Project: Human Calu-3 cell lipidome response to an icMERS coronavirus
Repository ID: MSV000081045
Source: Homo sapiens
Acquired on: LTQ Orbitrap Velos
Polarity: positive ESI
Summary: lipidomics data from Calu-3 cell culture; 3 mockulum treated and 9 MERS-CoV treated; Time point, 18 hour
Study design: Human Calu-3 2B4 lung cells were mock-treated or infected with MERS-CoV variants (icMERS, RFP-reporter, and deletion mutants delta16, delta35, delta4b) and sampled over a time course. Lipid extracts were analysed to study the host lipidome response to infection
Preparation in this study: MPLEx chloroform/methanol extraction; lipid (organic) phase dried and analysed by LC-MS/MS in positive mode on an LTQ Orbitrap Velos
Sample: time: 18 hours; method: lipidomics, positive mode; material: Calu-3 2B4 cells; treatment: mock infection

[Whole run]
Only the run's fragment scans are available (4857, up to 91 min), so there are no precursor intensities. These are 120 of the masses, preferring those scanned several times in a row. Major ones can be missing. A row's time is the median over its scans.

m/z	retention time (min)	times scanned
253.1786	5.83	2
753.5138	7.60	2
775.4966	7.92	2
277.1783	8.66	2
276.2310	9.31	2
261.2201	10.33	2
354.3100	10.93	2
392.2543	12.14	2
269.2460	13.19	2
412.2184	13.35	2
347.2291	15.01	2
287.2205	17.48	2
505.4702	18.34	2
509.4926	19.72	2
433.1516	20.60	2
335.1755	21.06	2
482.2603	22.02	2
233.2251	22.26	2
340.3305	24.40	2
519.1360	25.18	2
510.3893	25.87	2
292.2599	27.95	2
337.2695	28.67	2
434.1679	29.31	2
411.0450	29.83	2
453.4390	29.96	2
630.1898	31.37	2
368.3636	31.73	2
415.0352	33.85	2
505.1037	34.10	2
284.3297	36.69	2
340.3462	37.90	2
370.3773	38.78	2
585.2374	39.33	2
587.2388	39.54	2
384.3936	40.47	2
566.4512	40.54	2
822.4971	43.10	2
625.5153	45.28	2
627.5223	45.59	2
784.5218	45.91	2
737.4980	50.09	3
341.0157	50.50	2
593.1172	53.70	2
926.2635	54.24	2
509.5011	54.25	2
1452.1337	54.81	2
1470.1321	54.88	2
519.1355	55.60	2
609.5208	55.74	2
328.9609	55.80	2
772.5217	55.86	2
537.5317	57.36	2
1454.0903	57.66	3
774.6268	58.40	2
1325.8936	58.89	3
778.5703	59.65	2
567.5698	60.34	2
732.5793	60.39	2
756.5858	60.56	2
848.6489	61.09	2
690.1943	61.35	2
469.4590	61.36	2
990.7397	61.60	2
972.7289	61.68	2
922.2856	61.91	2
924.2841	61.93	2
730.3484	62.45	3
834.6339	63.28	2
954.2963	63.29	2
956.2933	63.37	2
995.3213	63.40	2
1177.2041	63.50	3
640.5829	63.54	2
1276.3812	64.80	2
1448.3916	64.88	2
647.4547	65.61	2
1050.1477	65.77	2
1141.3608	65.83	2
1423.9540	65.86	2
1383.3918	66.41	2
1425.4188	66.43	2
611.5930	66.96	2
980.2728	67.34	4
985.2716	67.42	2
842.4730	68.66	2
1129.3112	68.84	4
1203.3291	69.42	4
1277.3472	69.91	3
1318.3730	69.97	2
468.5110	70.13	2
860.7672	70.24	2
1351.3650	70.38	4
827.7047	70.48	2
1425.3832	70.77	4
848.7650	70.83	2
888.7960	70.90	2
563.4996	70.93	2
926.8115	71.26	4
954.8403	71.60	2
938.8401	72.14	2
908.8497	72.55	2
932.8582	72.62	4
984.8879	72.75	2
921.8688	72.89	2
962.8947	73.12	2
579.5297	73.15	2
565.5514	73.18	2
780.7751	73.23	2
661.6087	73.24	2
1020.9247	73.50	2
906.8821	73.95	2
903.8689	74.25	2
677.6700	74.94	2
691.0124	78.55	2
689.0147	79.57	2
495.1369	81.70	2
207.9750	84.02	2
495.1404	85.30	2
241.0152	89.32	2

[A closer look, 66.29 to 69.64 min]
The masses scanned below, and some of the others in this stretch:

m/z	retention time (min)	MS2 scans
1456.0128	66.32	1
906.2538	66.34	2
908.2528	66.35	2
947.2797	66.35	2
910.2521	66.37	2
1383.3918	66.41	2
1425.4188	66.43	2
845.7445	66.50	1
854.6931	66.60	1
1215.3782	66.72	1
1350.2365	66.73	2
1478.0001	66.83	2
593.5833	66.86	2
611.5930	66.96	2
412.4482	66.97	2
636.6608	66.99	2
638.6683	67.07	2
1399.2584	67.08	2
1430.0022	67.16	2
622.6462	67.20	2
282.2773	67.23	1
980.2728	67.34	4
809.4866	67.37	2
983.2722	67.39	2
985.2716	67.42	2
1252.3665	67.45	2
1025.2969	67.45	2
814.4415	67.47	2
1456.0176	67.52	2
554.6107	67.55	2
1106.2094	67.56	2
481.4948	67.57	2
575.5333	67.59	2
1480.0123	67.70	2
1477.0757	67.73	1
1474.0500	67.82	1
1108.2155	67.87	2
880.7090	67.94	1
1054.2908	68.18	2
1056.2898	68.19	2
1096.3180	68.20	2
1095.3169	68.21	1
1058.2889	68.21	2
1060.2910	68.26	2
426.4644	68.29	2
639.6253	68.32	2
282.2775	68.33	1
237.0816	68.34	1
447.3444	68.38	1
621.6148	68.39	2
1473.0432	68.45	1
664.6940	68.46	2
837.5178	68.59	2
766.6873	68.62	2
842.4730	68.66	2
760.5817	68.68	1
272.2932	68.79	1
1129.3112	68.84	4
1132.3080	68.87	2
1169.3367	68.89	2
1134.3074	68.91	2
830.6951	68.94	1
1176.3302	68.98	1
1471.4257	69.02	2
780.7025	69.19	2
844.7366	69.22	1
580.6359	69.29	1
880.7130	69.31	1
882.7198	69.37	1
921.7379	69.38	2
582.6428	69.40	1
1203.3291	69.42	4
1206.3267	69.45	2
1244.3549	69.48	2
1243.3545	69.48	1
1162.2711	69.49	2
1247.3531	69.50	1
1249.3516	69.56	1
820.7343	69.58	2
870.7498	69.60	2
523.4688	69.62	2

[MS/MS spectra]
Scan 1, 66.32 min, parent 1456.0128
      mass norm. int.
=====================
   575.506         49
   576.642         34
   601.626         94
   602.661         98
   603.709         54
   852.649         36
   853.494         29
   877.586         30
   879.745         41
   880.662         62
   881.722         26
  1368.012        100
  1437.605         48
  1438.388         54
Best ion formula, uncertain: C81H149O17P2+. This ion alone may not settle the call. Some main peaks are unassigned, so the spectrum may be mixed.

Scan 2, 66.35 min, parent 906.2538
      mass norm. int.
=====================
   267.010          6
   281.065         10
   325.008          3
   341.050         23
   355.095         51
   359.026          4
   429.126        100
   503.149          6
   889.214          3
Likely siloxane background ion. This scan alone may not settle the call. (p = 0.93)

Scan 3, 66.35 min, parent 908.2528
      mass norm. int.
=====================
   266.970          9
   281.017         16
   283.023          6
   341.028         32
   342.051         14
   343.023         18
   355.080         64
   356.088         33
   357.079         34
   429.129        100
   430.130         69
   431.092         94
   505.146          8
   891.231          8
Likely siloxane background ion. This scan alone may not settle the call. (p = 0.93)

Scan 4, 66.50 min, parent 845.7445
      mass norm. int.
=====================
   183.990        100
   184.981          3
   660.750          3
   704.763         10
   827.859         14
Best ion formula, uncertain: C49H102N2O6P+. This scan alone may not settle the call.

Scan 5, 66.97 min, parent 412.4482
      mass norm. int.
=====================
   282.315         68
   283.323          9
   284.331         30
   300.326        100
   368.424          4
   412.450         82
Likely formula C27H58NO ([M]+, ion C27H58NO+). (p = 0.92). Class: Organonitrogen compounds.
Assigned peaks:
  412.450 precursor
  300.326 C19H42NO+
  284.331 C19H42N+
  282.315 C19H40N+

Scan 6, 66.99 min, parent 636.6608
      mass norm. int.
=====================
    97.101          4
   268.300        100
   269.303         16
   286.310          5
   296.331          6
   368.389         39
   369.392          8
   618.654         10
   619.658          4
Likely formula C42H85NO2 ([M+H]+, ion C42H86NO2+). (p = 0.94).
Assigned peaks:
  618.654 C42H84NO+
  368.389 C24H50NO+
  296.331 C20H42N+
  286.310 C18H40NO+
  268.300 C18H38N+
Structure candidates for C42H85NO2 [M+H]+, most likely first:
  N-[(2S,3R)-3-hydroxyoctadecan-2-yl]tetracosanamide, CCCCCCCCCCCCCCCCCCCCCCCC(=O)NC(C)C(O)CCCCCCCCCCCCCCC: 0.52
  N-(1-hydroxyoctadecan-2-yl)tetracosanamide, CCCCCCCCCCCCCCCCCCCCCCCC(=O)NC(CO)CCCCCCCCCCCCCCCC: 0.05
  other: 0.43

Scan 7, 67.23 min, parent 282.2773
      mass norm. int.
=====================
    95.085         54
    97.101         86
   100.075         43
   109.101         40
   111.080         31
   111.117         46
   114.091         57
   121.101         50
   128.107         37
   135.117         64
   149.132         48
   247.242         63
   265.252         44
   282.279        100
FA 18:1 amide, C18H35NO, [M+H]+ (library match). (fatty acid amide).
Assigned peaks:
  282.279 precursor
  265.252 C18H33O+
  247.242 C18H31+
  149.132 C11H17+
  135.117 C10H15+
  128.107 C7H14NO+
  121.101 C9H13+
  114.091 C6H12NO+
  111.117 C8H15+
  111.080 C7H11O+
  109.101 C8H13+
  100.075 C5H10NO+
  97.101 C7H13+
  95.085 C7H11+

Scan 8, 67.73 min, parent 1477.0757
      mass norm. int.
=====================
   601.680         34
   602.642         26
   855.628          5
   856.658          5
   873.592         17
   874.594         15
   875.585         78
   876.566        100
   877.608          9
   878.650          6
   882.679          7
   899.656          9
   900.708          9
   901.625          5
Best ion formula, uncertain: C81H154NO17P2+. The selected precursor is its M+2 isotope peak.

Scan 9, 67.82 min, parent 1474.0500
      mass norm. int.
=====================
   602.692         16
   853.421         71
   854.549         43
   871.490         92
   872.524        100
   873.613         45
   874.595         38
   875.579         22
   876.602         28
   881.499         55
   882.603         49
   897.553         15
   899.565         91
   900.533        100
Best ion formula, uncertain: C81H152NO17P2+. The selected precursor is its M+1 isotope peak.

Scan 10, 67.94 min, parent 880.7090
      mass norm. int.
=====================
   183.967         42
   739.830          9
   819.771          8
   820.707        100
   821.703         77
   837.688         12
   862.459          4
A weak lead: PC O-42:1, C50H100NO7P, [M+Na]+. This ion alone may not settle the call. (p = 0.68)

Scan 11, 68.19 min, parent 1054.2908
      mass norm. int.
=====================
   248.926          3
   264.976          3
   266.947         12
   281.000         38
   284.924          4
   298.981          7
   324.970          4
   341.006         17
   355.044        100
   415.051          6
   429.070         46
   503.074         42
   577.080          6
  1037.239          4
Likely siloxane background ion. This scan alone may not settle the call. (p = 0.93)

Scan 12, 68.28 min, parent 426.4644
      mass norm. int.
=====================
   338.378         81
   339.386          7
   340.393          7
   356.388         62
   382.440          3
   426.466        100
Composition C28H60NO+; not identified further. (p = 0.98). Class: Organonitrogen compounds.
Assigned peaks:
  426.466 precursor
  356.388 C23H50NO+
  340.393 C23H50N+
  338.378 C23H48N+

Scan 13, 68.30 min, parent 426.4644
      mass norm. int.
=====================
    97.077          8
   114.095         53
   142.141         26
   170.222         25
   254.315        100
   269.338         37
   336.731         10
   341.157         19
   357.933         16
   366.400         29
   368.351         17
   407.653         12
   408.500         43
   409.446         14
Composition C28H60NO+; not identified further. This scan alone may not settle the call. Some main peaks are unassigned, so the spectrum may be mixed.

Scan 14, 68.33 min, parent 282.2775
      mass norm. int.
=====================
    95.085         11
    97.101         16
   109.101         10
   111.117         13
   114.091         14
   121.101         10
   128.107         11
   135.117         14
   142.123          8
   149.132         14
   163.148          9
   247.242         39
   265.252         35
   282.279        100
A weak lead: FA 18:1 amide, C18H35NO, [M+H]+. (p = 0.61).
Assigned peaks:
  282.279 precursor
  265.252 C18H33O+
  247.242 C18H31+
  149.132 C11H17+
  142.123 C8H16NO+
  135.117 C10H15+
  128.107 C7H14NO+
  121.101 C9H13+
  114.091 C6H12NO+
  111.117 C8H15+
  109.101 C8H13+
  97.101 C7H13+
  95.085 C7H11+

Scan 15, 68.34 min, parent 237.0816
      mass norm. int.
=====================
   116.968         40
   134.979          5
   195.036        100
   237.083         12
Likely inorganic or metal-containing ion. (p = 0.93)

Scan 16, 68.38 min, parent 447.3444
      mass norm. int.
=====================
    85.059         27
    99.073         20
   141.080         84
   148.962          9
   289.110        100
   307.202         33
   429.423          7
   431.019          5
Best ion formula, uncertain: C28H47O4+. This scan alone may not settle the call. Some main peaks are unassigned, so the spectrum may be mixed.

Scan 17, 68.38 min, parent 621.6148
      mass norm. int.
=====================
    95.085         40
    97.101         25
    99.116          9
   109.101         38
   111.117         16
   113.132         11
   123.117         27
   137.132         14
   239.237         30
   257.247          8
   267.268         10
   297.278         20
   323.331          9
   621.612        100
Tentative formulas, best first: C41H81O3+ 0.82. The first would be C41H80O3 as [M+H]+. Assuming C41H81O3+: fragment formulas: 323.331 C22H43O+, 297.278 C19H37O2+, 267.268 C18H35O+, 257.247 C16H33O2+, 239.237 C16H31O+, 137.132 C10H17+, 123.117 C9H15+, 113.132 C8H17+, 111.117 C8H15+, 109.101 C8H13+, 99.116 C7H15+, 97.101 C7H13+, 95.085 C7H11+.

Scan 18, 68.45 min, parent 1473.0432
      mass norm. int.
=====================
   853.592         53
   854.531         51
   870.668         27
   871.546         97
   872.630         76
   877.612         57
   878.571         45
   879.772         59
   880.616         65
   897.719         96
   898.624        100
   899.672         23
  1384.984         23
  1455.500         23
Best ion formula, uncertain: C81H152NO17P2+. Some main peaks are unassigned, so the spectrum may be mixed.

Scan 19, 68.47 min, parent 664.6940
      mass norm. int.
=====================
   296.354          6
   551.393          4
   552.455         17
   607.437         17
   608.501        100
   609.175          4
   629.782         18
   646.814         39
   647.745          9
Composition C44H90NO2+; not identified further. This scan alone may not settle the call. Some main peaks are unassigned, so the spectrum may be mixed.

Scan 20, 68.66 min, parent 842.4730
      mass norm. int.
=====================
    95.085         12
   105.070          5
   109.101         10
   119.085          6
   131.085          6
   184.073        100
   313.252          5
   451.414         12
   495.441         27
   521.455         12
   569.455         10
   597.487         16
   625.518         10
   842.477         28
Low-mass fragments fit 131.085 C10H11+, 119.085 C9H11+, 109.101 C8H13+, 95.085 C7H11+.

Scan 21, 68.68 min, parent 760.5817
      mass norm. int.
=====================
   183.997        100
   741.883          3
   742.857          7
Composition C42H83NO8P+; not identified further. This scan alone may not settle the call. Some main peaks are unassigned, so the spectrum may be mixed.

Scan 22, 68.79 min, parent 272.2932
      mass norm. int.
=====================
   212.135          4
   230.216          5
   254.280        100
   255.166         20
Best ion formula, uncertain: C17H38NO+.

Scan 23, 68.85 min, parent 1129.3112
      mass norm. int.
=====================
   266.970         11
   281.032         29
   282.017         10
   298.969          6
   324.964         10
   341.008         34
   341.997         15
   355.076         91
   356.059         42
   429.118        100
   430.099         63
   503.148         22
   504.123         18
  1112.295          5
Likely siloxane background ion. This scan alone may not settle the call. (p = 0.93)

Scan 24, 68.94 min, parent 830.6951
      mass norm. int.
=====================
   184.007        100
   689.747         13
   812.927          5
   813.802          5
Best ion formula, uncertain: C48H97NO7P+. This scan alone may not settle the call.

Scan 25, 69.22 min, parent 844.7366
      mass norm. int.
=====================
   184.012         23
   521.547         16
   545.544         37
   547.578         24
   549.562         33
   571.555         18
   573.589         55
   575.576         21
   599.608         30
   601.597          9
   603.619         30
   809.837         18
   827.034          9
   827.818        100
Best ion formula, uncertain: C53H98NO6+. This scan alone may not settle the call.

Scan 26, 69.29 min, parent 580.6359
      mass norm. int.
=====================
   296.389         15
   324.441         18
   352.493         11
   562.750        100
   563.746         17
Likely inorganic or metal-containing ion. (p = 0.80)

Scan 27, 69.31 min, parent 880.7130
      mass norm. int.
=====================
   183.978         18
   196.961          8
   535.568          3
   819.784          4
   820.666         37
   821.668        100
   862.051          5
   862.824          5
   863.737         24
A weak lead: PC O-44:4, C52H98NO7P, [M+H]+. This scan alone may not settle the call. (p = 0.68).
Assigned peaks:
  821.668 C49H92NO6P+•
  820.666 C50H93O6P+•

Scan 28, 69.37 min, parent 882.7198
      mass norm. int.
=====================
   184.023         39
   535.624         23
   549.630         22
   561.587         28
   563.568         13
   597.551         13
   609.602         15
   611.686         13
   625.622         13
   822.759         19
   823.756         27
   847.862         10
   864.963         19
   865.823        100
Best ion formula, uncertain: C52H99NO7P+. The selected precursor is its M+2 isotope peak.

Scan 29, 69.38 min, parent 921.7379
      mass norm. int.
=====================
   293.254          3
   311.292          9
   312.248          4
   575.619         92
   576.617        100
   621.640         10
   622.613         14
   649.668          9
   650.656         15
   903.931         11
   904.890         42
Best ion formula, uncertain: C54H102N2O7P+. This ion alone may not settle the call.

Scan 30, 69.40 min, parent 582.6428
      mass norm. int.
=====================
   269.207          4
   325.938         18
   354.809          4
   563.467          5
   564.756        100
Likely inorganic or metal-containing ion. (p = 0.65)

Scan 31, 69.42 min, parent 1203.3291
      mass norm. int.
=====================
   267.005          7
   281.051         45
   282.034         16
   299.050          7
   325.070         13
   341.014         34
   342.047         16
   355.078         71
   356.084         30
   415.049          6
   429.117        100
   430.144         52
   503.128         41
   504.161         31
Likely siloxane background ion. This scan alone may not settle the call. (p = 0.93)

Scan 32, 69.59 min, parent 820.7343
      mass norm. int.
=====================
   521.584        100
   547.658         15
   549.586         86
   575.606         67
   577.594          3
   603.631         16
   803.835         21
Best ion formula, uncertain: C51H98NO6+. This scan alone may not settle the call.

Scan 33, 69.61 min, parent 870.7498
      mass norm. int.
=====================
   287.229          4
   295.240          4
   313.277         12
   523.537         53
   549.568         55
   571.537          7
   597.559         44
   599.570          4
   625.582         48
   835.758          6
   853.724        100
Best ion formula, uncertain: C55H100NO6+.

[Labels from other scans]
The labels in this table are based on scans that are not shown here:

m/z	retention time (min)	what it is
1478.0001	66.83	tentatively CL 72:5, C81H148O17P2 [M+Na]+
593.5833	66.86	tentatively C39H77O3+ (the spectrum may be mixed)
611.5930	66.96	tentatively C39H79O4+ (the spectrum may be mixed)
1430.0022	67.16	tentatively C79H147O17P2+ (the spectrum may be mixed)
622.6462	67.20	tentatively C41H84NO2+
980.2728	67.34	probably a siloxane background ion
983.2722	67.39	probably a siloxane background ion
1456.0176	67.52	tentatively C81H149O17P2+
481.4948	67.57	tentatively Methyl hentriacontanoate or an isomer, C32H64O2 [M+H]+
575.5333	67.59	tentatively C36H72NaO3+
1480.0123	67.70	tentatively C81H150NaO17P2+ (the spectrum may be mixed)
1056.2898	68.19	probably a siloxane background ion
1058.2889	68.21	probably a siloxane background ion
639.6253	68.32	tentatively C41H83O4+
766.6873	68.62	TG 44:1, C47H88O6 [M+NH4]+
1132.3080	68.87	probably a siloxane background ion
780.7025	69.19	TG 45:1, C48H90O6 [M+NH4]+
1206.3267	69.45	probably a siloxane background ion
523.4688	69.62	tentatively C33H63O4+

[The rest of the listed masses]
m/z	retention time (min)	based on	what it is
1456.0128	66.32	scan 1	tentatively C81H149O17P2+ (the spectrum may be mixed)
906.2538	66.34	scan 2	probably a siloxane background ion
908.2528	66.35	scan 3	probably a siloxane background ion
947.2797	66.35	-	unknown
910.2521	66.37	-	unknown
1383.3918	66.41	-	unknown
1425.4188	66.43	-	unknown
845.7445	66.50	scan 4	tentatively C49H102N2O6P+
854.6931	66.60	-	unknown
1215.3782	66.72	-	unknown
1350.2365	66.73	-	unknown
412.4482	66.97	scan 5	probably C27H58NO [M]+
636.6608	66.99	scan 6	probably C42H85NO2 [M+H]+
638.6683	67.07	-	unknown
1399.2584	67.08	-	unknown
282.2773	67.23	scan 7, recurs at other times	putatively FA 18:1 amide, C18H35NO [M+H]+, usually a lab contaminant (perhaps background, or a peak's tail)
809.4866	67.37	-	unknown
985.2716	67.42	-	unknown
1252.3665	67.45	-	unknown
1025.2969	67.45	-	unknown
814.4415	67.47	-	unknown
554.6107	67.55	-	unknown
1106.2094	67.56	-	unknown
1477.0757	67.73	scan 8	perhaps an isotope peak of C81H154NO17P2+
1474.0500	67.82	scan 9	perhaps an isotope peak of C81H152NO17P2+
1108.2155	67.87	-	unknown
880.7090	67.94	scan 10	tentatively PC O-42:1, C50H100NO7P [M+Na]+
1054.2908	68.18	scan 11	probably a siloxane background ion
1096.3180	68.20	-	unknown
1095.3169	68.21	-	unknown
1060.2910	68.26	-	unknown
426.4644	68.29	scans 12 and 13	C28H60NO+
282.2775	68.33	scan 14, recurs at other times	tentatively FA 18:1 amide, C18H35NO [M+H]+, usually a lab contaminant (perhaps background, or a peak's tail)
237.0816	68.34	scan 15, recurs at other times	probably an inorganic or metal-containing ion (perhaps background, or a peak's tail)
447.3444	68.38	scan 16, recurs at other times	tentatively C28H47O4+ (the spectrum may be mixed) (perhaps background, or a peak's tail)
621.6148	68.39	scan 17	unknown
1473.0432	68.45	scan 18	tentatively C81H152NO17P2+ (the spectrum may be mixed)
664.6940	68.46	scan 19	probably C44H90NO2+ (the spectrum may be mixed)
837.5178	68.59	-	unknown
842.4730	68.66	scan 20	unknown
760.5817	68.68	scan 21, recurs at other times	probably C42H83NO8P+ (the spectrum may be mixed) (perhaps background, or a peak's tail)
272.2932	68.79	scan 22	tentatively C17H38NO+
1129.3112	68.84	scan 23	probably a siloxane background ion
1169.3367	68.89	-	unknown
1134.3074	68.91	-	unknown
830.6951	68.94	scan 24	tentatively C48H97NO7P+
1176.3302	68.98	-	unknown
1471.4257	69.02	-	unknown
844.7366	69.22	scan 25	tentatively C53H98NO6+
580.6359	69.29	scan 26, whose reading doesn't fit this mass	unknown
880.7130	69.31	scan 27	tentatively PC O-44:4, C52H98NO7P [M+H]+
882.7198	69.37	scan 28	perhaps an isotope peak of C52H99NO7P+
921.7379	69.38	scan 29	tentatively C54H102N2O7P+
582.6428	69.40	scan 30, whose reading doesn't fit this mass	unknown
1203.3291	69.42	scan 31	probably a siloxane background ion
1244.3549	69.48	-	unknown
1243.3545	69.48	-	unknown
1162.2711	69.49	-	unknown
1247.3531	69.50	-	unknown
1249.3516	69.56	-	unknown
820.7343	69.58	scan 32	tentatively C51H98NO6+
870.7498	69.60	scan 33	tentatively C55H100NO6+